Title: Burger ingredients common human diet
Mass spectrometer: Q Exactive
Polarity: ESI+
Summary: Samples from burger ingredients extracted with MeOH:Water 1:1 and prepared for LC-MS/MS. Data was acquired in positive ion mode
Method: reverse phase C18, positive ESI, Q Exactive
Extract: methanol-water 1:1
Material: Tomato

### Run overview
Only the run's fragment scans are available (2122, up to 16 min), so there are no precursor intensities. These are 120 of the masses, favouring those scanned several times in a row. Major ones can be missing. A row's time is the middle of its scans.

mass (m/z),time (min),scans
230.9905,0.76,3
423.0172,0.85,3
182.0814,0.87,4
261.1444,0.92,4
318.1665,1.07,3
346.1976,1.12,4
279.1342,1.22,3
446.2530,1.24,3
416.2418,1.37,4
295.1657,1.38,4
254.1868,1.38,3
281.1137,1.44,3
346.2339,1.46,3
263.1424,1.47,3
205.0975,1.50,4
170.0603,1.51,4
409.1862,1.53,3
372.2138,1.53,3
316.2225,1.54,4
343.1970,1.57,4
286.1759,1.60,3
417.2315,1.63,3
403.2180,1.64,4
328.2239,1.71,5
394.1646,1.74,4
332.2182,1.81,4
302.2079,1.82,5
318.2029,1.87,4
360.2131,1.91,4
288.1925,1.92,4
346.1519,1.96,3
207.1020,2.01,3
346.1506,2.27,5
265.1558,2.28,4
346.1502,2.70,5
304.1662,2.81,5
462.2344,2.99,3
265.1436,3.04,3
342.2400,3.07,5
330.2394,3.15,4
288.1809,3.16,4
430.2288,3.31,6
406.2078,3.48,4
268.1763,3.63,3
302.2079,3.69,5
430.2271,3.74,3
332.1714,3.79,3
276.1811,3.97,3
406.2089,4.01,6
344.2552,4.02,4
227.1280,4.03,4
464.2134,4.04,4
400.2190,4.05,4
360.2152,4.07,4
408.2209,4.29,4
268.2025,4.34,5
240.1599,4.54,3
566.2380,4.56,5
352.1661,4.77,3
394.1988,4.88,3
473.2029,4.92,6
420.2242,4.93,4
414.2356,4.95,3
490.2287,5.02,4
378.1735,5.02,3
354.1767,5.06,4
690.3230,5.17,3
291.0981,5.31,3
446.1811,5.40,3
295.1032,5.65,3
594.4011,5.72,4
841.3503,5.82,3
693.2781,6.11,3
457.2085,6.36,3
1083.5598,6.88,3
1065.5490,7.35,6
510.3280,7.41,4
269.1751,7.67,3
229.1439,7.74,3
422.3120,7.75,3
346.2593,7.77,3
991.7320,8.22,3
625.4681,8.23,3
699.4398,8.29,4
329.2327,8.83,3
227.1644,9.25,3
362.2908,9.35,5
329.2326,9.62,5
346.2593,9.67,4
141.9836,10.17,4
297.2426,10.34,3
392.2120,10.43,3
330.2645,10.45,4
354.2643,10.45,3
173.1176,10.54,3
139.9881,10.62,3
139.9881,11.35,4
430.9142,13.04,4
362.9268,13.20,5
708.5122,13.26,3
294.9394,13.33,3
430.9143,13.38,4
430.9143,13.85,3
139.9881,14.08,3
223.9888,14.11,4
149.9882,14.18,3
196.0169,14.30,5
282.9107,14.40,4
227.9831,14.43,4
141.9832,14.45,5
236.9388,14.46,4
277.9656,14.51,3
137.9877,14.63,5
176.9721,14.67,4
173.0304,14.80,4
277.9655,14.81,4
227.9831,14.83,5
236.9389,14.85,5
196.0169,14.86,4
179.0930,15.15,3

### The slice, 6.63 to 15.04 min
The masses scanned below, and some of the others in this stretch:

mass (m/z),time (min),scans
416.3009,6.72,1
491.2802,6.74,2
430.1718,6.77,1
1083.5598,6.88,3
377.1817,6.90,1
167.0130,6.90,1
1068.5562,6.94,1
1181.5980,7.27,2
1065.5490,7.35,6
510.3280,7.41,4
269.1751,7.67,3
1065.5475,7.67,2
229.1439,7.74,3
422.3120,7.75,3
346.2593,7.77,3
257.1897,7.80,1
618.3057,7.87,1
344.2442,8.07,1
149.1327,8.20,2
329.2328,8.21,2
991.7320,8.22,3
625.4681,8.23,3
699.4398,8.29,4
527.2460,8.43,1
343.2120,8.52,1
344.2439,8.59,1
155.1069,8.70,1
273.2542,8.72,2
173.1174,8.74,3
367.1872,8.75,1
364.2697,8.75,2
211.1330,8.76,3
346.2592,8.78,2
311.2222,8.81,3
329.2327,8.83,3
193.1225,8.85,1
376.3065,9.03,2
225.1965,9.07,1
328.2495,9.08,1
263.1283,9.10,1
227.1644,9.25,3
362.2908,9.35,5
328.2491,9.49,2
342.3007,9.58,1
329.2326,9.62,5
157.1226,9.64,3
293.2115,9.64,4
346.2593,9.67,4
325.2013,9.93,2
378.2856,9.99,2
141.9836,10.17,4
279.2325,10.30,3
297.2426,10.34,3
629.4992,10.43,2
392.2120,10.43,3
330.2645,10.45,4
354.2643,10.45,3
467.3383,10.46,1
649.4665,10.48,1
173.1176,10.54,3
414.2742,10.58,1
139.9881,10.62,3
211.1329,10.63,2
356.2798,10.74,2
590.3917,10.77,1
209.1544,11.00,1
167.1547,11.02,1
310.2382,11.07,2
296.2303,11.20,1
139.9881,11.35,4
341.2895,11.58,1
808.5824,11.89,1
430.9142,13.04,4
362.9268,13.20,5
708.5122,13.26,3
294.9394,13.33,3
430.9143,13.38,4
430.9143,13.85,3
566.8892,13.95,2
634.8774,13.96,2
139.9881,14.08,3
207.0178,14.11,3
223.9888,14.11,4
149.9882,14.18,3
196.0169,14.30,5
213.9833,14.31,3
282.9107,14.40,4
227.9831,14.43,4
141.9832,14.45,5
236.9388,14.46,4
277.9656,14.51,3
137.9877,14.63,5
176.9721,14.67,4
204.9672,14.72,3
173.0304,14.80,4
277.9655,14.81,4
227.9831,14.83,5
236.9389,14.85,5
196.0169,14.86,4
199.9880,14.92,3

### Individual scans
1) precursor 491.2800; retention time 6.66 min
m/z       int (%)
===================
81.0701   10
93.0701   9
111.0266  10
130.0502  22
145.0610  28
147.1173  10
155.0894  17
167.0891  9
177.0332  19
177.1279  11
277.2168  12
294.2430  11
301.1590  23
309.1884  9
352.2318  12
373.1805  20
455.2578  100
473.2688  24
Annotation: Losses from the precursor: H2O to 473.2688, 2 H2O to 455.2578. Small ions: 147.1173 C11H15+, 145.0610 C5H9N2O3+, 130.0502 C5H8NO3+, 93.0701 C7H9+, 81.0701 C6H9+. Candidate ion formulas, none certain: C23H43N2O7S+ 0.09. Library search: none.

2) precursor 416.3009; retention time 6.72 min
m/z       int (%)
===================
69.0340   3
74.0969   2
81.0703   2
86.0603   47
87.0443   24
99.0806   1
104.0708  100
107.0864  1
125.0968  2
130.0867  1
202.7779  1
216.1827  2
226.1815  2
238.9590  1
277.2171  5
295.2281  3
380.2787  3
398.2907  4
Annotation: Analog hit: 3-hydroxyhexadecanoyl GABA | CCCCCCCCCCCCCC(O)CC(=O)NCCCC(=O)O | [M+H]+ | delta +58.0055 | +C2H2O2. (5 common, 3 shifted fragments) So [M+H]+ of C22H41NO6. The link is tentative.
Peak assignments:
69.0340 = C4H5O+
81.0703 = C6H9+
86.0603 = C4H8NO+
87.0443 = C4H7O2+
104.0708 = C4H10NO2+
107.0864 = C8H11+
295.2281 = C18H31O3+
398.2907 = C22H40NO5+ loss of H2O

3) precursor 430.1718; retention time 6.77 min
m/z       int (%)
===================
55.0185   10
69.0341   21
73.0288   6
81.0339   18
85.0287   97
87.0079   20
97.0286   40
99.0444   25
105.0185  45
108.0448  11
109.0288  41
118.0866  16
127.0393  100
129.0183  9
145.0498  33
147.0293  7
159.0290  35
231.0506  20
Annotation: Composition C19H28NO10+; not identified further. (p = 1.00).
Peak assignments:
55.0185 = C3H3O+
69.0341 = C4H5O+
73.0288 = C3H5O2+
81.0339 = C5H5O+
85.0287 = C4H5O2+
87.0079 = C3H3O3+
97.0286 = C5H5O2+
99.0444 = C5H7O2+
105.0185 = C3H5O4+
109.0288 = C6H5O2+
127.0393 = C6H7O3+
129.0183 = C5H5O4+
145.0498 = C6H9O4+
147.0293 = C5H7O5+
159.0290 = C6H7O5+
231.0506 = C9H11O7+

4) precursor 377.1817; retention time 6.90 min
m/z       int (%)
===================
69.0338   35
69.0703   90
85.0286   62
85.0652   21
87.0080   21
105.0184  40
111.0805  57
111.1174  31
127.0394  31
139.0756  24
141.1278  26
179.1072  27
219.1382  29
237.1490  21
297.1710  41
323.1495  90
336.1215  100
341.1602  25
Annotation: Ion formula probably C17H29O9+. (p = 0.70).
Peak assignments:
69.0338 = C4H5O+
69.0703 = C5H9+
85.0286 = C4H5O2+
85.0652 = C5H9O+
87.0080 = C3H3O3+
105.0184 = C3H5O4+
111.0805 = C7H11O+
111.1174 = C8H15+
127.0394 = C6H7O3+
139.0756 = C8H11O2+
141.1278 = C9H17O+
179.1072 = C11H15O2+
219.1382 = C14H19O2+
237.1490 = C14H21O3+
297.1710 = C16H25O5+ loss of CH4O4
323.1495 = C17H23O6+ loss of 3 H2O
341.1602 = C17H25O7+ loss of 2 H2O

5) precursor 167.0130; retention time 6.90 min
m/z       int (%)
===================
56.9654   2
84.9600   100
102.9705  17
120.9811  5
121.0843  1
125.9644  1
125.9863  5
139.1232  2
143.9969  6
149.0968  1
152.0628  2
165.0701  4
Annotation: Likely calcium adduct ion: CaC5H7N2O2+. (p = 0.89)

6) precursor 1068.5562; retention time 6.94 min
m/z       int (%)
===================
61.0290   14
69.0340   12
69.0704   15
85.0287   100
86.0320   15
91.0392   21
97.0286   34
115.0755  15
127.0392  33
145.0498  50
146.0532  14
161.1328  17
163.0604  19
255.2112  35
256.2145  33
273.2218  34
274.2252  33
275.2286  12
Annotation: Small ions: 163.0604 C6H11O5+, 161.1328 C12H17+, 145.0498 C6H9O4+, 127.0392 C6H7O3+, 115.0755 C6H11O2+, 97.0286 C5H5O2+, 91.0392 C3H7O3+, 85.0287 C4H5O2+, 69.0704 C5H9+, 69.0340 C4H5O+, 61.0290 C2H5O2+. Commonly read as 163.0604 (hexose oxonium), though other structures fit. No confident formula. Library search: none.

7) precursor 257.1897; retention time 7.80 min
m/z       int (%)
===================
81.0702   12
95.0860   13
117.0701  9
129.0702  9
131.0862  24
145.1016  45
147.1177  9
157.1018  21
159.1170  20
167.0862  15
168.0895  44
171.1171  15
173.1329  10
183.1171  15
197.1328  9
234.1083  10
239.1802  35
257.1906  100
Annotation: Ion formula probably C18H25O+. May be an in-source fragment. (p = 0.84).
Peak assignments:
81.0702 = C6H9+
95.0860 = C7H11+
117.0701 = C9H9+
129.0702 = C10H9+
131.0862 = C10H11+
145.1016 = C11H13+
147.1177 = C11H15+
157.1018 = C12H13+
159.1170 = C12H15+ loss of C6H10O
171.1171 = C13H15+ loss of C5H10O
173.1329 = C13H17+ loss of C5H8O
183.1171 = C14H15+ loss of C4H10O
197.1328 = C15H17+ loss of C3H8O
239.1802 = C18H23+ loss of H2O
257.1906 = precursor

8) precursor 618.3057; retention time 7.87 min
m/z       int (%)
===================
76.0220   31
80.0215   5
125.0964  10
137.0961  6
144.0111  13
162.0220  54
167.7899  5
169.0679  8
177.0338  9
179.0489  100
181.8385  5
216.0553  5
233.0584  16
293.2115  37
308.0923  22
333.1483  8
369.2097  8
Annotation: Likely formula C28H47N3O10S ([M+H]+, ion C28H48N3O10S+). (p = 0.89). Likely class: Carboxylic acids and derivatives.
Peak assignments:
76.0220 = C2H6NS+
125.0964 = C8H13O+
137.0961 = C9H13O+
144.0111 = C5H6NO2S+
162.0220 = C5H8NO3S+
169.0679 = C9H13OS+
293.2115 = C18H29O3+
369.2097 = C20H33O4S+

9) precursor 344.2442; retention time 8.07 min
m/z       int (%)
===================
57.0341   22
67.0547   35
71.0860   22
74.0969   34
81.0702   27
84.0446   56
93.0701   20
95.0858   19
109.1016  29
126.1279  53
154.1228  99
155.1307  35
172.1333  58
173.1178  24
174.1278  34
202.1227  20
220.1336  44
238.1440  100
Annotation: Ion formula probably C18H34NO5+. This ion alone may not settle the call. (p = 0.57).
Peak assignments:
57.0341 = C3H5O+
67.0547 = C5H7+
71.0860 = C5H11+
81.0702 = C6H9+
93.0701 = C7H9+
95.0858 = C7H11+
109.1016 = C8H13+
154.1228 = C9H16NO+
172.1333 = C9H18NO2+
173.1178 = C9H17O3+
174.1278 = C12H16N+

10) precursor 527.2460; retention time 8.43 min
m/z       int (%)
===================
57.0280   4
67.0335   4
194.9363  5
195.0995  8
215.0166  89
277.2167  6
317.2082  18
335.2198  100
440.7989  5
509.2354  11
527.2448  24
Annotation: Losses from the precursor: H2O to 509.2354. Candidate ion formulas, none certain: C24H40NaO11+ 0.58; C28H40NaO6S+ 0.15. If right, neutral C24H40O11, [M+Na]+. Assuming C24H40NaO11+: fragment formulas: 509.2354 C24H38NaO10+, 335.2198 C18H32NaO4+, 317.2082 C18H30NaO3+, 277.2167 C18H29O2+, 215.0166 C6H8NaO7+, 195.0995 C9H16NaO3+. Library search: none.

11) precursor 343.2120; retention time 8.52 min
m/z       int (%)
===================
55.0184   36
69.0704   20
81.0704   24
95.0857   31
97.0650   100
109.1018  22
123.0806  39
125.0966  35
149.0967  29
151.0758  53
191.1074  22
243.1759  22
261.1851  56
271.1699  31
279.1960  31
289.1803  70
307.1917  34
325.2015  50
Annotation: Likely formula C18H30O6 ([M+H]+, ion C18H31O6+). (p = 0.80).
Peak assignments:
55.0184 = C3H3O+
69.0704 = C5H9+
81.0704 = C6H9+
95.0857 = C7H11+
97.0650 = C6H9O+
109.1018 = C8H13+
123.0806 = C8H11O+
125.0966 = C8H13O+
149.0967 = C10H13O+
151.0758 = C9H11O2+
261.1851 = C17H25O2+
271.1699 = C18H23O2+
279.1960 = C17H27O3+ loss of CH2O2 + H2O
289.1803 = C18H25O3+ loss of 3 H2O
307.1917 = C18H27O4+ loss of 2 H2O
325.2015 = C18H29O5+ loss of H2O

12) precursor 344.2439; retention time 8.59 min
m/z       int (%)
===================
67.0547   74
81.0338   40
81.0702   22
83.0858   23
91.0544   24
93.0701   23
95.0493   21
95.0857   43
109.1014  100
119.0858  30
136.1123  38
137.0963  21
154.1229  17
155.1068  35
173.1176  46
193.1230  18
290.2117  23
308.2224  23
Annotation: Ion C18H34NO5+; neutral C18H33NO5, RDBE 3; structure open.
Peak assignments:
67.0547 = C5H7+
81.0338 = C5H5O+
81.0702 = C6H9+
83.0858 = C6H11+
91.0544 = C7H7+
93.0701 = C7H9+
95.0493 = C6H7O+
95.0857 = C7H11+
109.1014 = C8H13+
119.0858 = C9H11+
136.1123 = C9H14N+
137.0963 = C9H13O+
154.1229 = C9H16NO+
155.1068 = C9H15O2+
173.1176 = C9H17O3+
290.2117 = C18H28NO2+ loss of 3 H2O
308.2224 = C18H30NO3+ loss of 2 H2O

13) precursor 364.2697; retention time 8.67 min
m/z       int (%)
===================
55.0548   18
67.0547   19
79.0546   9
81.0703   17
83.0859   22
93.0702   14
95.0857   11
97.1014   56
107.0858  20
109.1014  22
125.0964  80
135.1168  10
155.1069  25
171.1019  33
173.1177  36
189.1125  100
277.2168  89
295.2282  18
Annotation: Likely formula C18H34O6 ([M+NH4]+, ion C18H38NO6+). (p = 0.95).
Peak assignments:
55.0548 = C4H7+
67.0547 = C5H7+
79.0546 = C6H7+
81.0703 = C6H9+
83.0859 = C6H11+
93.0702 = C7H9+
95.0857 = C7H11+
97.1014 = C7H13+
107.0858 = C8H11+
109.1014 = C8H13+
125.0964 = C8H13O+
135.1168 = C10H15+
155.1069 = C9H15O2+
171.1019 = C9H15O3+
173.1177 = C9H17O3+
189.1125 = C9H17O4+

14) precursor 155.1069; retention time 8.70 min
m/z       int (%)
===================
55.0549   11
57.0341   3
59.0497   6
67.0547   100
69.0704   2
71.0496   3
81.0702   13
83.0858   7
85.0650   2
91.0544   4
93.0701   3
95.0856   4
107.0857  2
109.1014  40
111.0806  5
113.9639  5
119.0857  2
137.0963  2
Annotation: Composition C9H15O2+; not identified further. (p = 1.00).
Peak assignments:
55.0549 = C4H7+
59.0497 = C3H7O+ loss of C6H8O
67.0547 = C5H7+ loss of C4H8O2
81.0702 = C6H9+ loss of C3H6O2
83.0858 = C6H11+ loss of C3H4O2
95.0856 = C7H11+ loss of C2H4O2
109.1014 = C8H13+ loss of CH2O2
111.0806 = C7H11O+ loss of C2H4O

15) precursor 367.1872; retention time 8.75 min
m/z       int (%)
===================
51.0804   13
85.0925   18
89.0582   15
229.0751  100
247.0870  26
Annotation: Ion formula probably C18H32KO5+. This ion alone may not settle the call.

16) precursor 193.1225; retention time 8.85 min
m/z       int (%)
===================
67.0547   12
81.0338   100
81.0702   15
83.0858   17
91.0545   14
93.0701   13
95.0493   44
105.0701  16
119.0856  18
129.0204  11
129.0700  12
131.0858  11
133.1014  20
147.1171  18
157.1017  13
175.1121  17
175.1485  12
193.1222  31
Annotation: Composition C12H17O2+; not identified further. (p = 1.00).
Peak assignments:
67.0547 = C5H7+
81.0338 = C5H5O+
81.0702 = C6H9+
83.0858 = C6H11+
91.0545 = C7H7+
93.0701 = C7H9+
95.0493 = C6H7O+ loss of C6H10O
105.0701 = C8H9+ loss of C4H8O2
119.0856 = C9H11+ loss of C3H6O2
129.0700 = C10H9+
131.0858 = C10H11+ loss of C2H6O2
133.1014 = C10H13+ loss of C2H4O2
147.1171 = C11H15+ loss of CH2O2
157.1017 = C12H13+ loss of 2 H2O
175.1121 = C12H15O+ loss of H2O
193.1222 = precursor

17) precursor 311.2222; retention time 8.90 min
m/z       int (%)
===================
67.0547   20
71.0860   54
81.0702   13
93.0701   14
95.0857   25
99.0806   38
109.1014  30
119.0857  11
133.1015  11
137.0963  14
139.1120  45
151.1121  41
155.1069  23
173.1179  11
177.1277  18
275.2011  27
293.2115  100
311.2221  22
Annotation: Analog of FA 18:2;O; mass difference +13.9793, +O -H2. 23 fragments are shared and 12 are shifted. That gives C18H30O4 ([M+H]+). Treat the relationship as a lead only.
Peak assignments:
67.0547 = C5H7+
71.0860 = C5H11+
81.0702 = C6H9+
93.0701 = C7H9+
95.0857 = C7H11+
99.0806 = C6H11O+
109.1014 = C8H13+
119.0857 = C9H11+
133.1015 = C10H13+
137.0963 = C9H13O+
151.1121 = C10H15O+
177.1277 = C12H17O+
275.2011 = C18H27O2+ loss of 2 H2O
293.2115 = C18H29O3+ loss of H2O
311.2221 = precursor

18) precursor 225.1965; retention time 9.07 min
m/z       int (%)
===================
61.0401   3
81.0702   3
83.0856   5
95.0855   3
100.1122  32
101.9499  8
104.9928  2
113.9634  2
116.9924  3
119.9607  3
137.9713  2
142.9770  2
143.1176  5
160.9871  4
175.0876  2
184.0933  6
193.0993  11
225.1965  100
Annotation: Tentatively Dicyclohexylurea, O=C(NC1CCCCC1)NC1CCCCC1 (C13H24N2O, [M+H]+). (p = 0.58).
Possible structures for C13H24N2O [M+H]+ (probability):
Dicyclohexylurea, O=C(NC1CCCCC1)NC1CCCCC1 0.58
not listed 0.42
Peak assignments:
81.0702 = C6H9+
83.0856 = C6H11+
95.0855 = C7H11+
100.1122 = C6H14N+
143.1176 = C7H15N2O+ loss of C6H10
225.1965 = precursor

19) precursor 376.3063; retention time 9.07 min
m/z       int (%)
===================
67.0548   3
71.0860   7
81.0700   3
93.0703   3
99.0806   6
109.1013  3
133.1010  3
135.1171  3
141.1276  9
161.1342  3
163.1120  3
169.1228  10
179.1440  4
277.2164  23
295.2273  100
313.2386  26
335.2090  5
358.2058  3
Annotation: Likely formula C20H38O5 ([M+NH4]+, ion C20H42NO5+). (p = 0.97). Likely class: Fatty Acyls.
Peak assignments:
71.0860 = C5H11+
99.0806 = C6H11O+
141.1276 = C9H17O+
169.1228 = C10H17O2+
179.1440 = C12H19O+
277.2164 = C18H29O2+
295.2273 = C18H31O3+
313.2386 = C18H33O4+

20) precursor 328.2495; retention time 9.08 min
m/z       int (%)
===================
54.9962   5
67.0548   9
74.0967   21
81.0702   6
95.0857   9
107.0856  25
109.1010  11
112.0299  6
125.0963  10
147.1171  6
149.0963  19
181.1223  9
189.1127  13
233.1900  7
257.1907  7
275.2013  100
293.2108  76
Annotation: Ion formula probably C18H34NO4+. (p = 0.56).
Peak assignments:
67.0548 = C5H7+
74.0967 = C4H12N+
81.0702 = C6H9+
95.0857 = C7H11+
107.0856 = C8H11+
109.1010 = C8H13+
125.0963 = C8H13O+
147.1171 = C11H15+
149.0963 = C10H13O+
181.1223 = C11H17O2+
189.1127 = C9H17O4+
233.1900 = C16H25O+
257.1907 = C18H25O+
275.2013 = C18H27O2+ loss of 2 H2O + NH3
293.2108 = C18H29O3+ loss of H2O + NH3

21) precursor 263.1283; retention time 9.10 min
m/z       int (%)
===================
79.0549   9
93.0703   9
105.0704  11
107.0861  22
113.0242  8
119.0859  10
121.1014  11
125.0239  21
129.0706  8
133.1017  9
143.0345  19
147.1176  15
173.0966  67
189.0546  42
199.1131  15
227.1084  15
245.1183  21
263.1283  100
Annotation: Composition C15H19O4+; not identified further. (p = 1.00).
Peak assignments:
79.0549 = C6H7+
93.0703 = C7H9+
105.0704 = C8H9+
107.0861 = C8H11+
113.0242 = C5H5O3+
119.0859 = C9H11+
121.1014 = C9H13+
125.0239 = C6H5O3+
129.0706 = C10H9+
133.1017 = C10H13+
143.0345 = C6H7O4+
147.1176 = C11H15+
173.0966 = C12H13O+ loss of C3H6O3
189.0546 = C11H9O3+ loss of C4H10O
199.1131 = C14H15O+ loss of CH2O2 + H2O
245.1183 = C15H17O3+ loss of H2O
263.1283 = precursor

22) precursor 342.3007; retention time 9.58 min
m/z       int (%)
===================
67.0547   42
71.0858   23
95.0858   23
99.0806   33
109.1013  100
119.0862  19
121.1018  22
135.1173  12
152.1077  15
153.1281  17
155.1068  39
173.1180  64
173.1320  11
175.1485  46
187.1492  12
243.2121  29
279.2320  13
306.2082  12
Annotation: Ion formula probably C20H40NO3+. (p = 0.54).
Peak assignments:
67.0547 = C5H7+
71.0858 = C5H11+
95.0858 = C7H11+
99.0806 = C6H11O+
109.1013 = C8H13+
119.0862 = C9H11+
121.1018 = C9H13+
135.1173 = C10H15+
152.1077 = C9H14NO+
153.1281 = C10H17O+
155.1068 = C9H15O2+
173.1180 = C9H17O3+
173.1320 = C13H17+
175.1485 = C13H19+
187.1492 = C14H19+
243.2121 = C18H27+
279.2320 = C18H31O2+

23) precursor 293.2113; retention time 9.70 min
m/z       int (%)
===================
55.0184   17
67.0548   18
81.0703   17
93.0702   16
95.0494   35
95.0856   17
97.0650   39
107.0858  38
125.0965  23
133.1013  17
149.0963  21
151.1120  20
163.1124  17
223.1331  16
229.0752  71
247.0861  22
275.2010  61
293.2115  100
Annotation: Composition C18H29O3+; not identified further. (p = 1.00). Likely class: Fatty Acyls.
Peak assignments:
55.0184 = C3H3O+
67.0548 = C5H7+
81.0703 = C6H9+
93.0702 = C7H9+
95.0494 = C6H7O+
95.0856 = C7H11+
97.0650 = C6H9O+
107.0858 = C8H11+
125.0965 = C8H13O+
133.1013 = C10H13+
149.0963 = C10H13O+
151.1120 = C10H15O+
163.1124 = C11H15O+
223.1331 = C13H19O3+ loss of C5H10
275.2010 = C18H27O2+ loss of H2O
293.2115 = precursor

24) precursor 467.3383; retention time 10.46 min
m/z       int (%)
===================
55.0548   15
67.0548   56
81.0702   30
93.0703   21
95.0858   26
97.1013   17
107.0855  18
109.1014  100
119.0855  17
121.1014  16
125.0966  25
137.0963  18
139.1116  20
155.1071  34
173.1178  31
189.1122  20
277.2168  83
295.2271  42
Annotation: Ion formula probably C27H47O6+. (p = 0.60).
Peak assignments:
55.0548 = C4H7+
67.0548 = C5H7+
81.0702 = C6H9+
93.0703 = C7H9+
95.0858 = C7H11+
97.1013 = C7H13+
107.0855 = C8H11+
109.1014 = C8H13+
119.0855 = C9H11+
121.1014 = C9H13+
125.0966 = C8H13O+
137.0963 = C9H13O+
139.1116 = C9H15O+
155.1071 = C9H15O2+
173.1178 = C9H17O3+
189.1122 = C9H17O4+
277.2168 = C18H29O2+
295.2271 = C18H31O3+

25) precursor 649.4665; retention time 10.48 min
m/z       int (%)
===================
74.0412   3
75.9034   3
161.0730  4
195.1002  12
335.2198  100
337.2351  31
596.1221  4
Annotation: Candidate ion formulas, none certain: C36H66NaO8+ 0.45. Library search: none.

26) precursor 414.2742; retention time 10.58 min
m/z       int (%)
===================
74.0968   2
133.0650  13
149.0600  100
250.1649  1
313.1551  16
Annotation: Candidate ion formulas, none certain: C24H36N3O3+ 0.08. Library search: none.

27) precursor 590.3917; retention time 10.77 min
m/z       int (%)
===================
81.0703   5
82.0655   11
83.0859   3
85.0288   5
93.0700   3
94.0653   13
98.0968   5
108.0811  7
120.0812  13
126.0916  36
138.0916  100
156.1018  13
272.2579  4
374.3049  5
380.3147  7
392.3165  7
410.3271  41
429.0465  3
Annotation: Losses from the precursor: C6H12O6 to 410.3271. Candidate ion formulas, none certain: C30H56NO10+ 0.53. Assuming C30H56NO10+: assigned product ions: 410.3271 C24H44NO4+, 392.3165 C24H42NO3+, 272.2579 C16H34NO2+, 156.1018 C8H14NO2+, 85.0288 C4H5O2+, 81.0703 C6H9+. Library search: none.

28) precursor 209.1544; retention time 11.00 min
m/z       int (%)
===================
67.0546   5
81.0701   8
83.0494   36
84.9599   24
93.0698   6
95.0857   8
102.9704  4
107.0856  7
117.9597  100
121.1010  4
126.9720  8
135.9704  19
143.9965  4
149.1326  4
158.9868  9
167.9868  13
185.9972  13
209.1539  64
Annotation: Ion formula probably C13H21O2+. Much of the strong signal is not assigned to this ion.

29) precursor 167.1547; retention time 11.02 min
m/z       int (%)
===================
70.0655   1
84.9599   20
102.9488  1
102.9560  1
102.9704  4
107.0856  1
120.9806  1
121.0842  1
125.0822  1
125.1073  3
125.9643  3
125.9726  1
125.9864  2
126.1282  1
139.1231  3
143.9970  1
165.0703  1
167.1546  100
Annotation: Ion formula probably C10H19N2+. This spectrum alone may not be enough to confirm it.

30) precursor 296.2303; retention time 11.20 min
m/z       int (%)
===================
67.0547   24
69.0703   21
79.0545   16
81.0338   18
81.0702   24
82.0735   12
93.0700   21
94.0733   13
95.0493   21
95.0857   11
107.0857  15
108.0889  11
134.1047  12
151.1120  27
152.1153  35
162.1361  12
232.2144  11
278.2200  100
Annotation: Composition C18H31O3+; not identified further. (p = 0.98) Likely class: Fatty Acyls. What was isolated is the M+1 isotope of that ion.

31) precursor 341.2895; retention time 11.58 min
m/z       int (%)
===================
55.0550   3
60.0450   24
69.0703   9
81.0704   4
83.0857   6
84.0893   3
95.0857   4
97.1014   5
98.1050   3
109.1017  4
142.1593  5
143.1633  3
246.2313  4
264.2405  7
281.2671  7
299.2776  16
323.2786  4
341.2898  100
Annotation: Ion formula probably C20H38NO3+. What was isolated is the M+1 isotope of that ion. (p = 0.53)

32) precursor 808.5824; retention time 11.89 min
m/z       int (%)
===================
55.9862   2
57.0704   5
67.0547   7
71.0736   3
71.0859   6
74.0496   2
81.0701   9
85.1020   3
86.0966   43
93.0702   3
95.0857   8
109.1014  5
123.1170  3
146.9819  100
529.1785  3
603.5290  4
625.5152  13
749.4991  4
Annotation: Likely formula C44H84NO8P ([M+Na]+, ion C44H84NNaO8P+). (p = 0.83). Likely class: Glycerophospholipids.
Peak assignments:
57.0704 = C4H9+
67.0547 = C5H7+
71.0859 = C5H11+
81.0701 = C6H9+
86.0966 = C5H12N+
95.0857 = C7H11+
109.1014 = C8H13+
146.9819 = C2H5NaO4P+

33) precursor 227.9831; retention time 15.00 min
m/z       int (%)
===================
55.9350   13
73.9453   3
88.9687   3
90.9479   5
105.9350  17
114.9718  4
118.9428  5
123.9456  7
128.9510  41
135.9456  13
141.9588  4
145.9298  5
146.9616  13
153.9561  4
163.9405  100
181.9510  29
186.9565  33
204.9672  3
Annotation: Reads as inorganic or metal-containing ion. (p = 0.80)

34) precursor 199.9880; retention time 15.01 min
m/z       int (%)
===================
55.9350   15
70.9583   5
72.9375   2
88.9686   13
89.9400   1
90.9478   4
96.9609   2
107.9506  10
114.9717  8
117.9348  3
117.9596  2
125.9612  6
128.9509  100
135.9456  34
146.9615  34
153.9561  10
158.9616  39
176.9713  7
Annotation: Reads as inorganic or metal-containing ion. (p = 0.80)

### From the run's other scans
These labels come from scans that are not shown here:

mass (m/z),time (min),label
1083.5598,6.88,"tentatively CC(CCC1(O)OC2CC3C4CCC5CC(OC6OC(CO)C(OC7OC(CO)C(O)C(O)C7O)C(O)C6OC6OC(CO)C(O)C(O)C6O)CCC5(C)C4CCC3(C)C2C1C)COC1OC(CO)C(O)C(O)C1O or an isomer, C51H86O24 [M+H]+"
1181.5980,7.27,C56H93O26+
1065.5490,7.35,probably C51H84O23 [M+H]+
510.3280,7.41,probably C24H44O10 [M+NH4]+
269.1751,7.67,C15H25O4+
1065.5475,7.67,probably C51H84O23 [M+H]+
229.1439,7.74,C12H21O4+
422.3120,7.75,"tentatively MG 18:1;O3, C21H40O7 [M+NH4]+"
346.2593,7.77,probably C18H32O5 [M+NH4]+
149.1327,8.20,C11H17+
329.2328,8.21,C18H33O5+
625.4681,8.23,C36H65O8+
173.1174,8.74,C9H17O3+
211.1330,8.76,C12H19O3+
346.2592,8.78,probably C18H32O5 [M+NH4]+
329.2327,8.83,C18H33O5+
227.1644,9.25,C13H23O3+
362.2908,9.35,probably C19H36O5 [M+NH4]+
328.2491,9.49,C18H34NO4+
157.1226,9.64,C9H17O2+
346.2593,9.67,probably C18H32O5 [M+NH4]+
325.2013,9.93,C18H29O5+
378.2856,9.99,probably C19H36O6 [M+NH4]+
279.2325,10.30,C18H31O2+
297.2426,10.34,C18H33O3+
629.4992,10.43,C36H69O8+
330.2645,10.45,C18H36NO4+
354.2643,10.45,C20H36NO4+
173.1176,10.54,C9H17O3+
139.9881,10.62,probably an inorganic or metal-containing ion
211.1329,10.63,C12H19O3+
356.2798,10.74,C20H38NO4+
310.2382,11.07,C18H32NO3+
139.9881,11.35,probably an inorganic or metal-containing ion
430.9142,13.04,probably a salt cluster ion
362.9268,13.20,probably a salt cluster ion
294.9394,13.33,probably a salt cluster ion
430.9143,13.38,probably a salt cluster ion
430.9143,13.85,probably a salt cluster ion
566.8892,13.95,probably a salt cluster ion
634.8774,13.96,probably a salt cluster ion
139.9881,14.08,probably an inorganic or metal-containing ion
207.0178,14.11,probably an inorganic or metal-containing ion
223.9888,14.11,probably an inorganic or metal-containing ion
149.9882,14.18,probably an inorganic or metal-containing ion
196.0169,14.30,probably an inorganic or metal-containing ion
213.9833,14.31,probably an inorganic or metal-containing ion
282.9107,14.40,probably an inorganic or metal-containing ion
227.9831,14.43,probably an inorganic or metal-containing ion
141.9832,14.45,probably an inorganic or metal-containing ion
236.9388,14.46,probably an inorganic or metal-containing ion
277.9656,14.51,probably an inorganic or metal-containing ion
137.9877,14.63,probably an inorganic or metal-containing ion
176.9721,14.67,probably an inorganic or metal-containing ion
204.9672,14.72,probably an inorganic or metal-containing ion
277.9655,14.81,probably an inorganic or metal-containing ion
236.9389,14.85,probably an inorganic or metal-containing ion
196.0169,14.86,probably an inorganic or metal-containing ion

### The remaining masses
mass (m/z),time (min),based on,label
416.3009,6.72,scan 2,probably C22H41NO6 [M+H]+
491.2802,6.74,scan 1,unassigned
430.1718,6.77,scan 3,C19H28NO10+
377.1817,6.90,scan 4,tentatively C17H29O9+
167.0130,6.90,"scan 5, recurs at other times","probably a calcium adduct ion (perhaps background, or a peak's tail)"
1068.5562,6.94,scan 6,unassigned
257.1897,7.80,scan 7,tentatively C18H25O+
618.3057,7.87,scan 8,probably C28H47N3O10S [M+H]+
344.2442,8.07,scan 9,tentatively C18H34NO5+
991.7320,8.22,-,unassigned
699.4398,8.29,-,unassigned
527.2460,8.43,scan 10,unassigned
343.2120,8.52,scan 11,probably C18H30O6 [M+H]+
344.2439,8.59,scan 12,C18H34NO5+
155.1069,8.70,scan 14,C9H15O2+
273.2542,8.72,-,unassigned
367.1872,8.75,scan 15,tentatively C18H32KO5+
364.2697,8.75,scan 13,probably C18H34O6 [M+NH4]+
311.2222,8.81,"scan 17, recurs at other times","probably C18H30O4 [M+H]+ (perhaps background, or a peak's tail)"
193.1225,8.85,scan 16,C12H17O2+
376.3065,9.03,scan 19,probably C20H38O5 [M+NH4]+
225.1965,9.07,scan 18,"tentatively Dicyclohexylurea, C13H24N2O [M+H]+, usually a lab contaminant"
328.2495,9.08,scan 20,tentatively C18H34NO4+
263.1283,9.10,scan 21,C15H19O4+
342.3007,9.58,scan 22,tentatively C20H40NO3+
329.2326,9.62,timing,probably [M+H]+ of the molecule that gives 346.2593 (C18H32O5)
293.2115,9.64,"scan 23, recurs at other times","C18H29O3+ (perhaps background, or a peak's tail)"
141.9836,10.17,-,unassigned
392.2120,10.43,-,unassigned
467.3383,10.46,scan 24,tentatively C27H47O6+
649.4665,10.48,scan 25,unassigned
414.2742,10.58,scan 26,unassigned
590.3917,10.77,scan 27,unassigned
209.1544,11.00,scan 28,tentatively C13H21O2+ (the spectrum may be mixed)
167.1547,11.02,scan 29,tentatively C10H19N2+
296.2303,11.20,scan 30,perhaps an isotope peak of C18H31O3+
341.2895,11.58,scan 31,perhaps an isotope peak of C20H38NO3+
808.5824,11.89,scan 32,probably C44H84NO8P [M+Na]+
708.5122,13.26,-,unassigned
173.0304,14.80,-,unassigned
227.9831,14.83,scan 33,probably an inorganic or metal-containing ion
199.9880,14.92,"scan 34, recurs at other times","probably an inorganic or metal-containing ion (perhaps background, or a peak's tail)"

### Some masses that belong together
- At 9.67 min, 2 masses probably come from one molecule, C18H32O5: 346.2593 [M+NH4]+ and 329.2326 [M+H]+.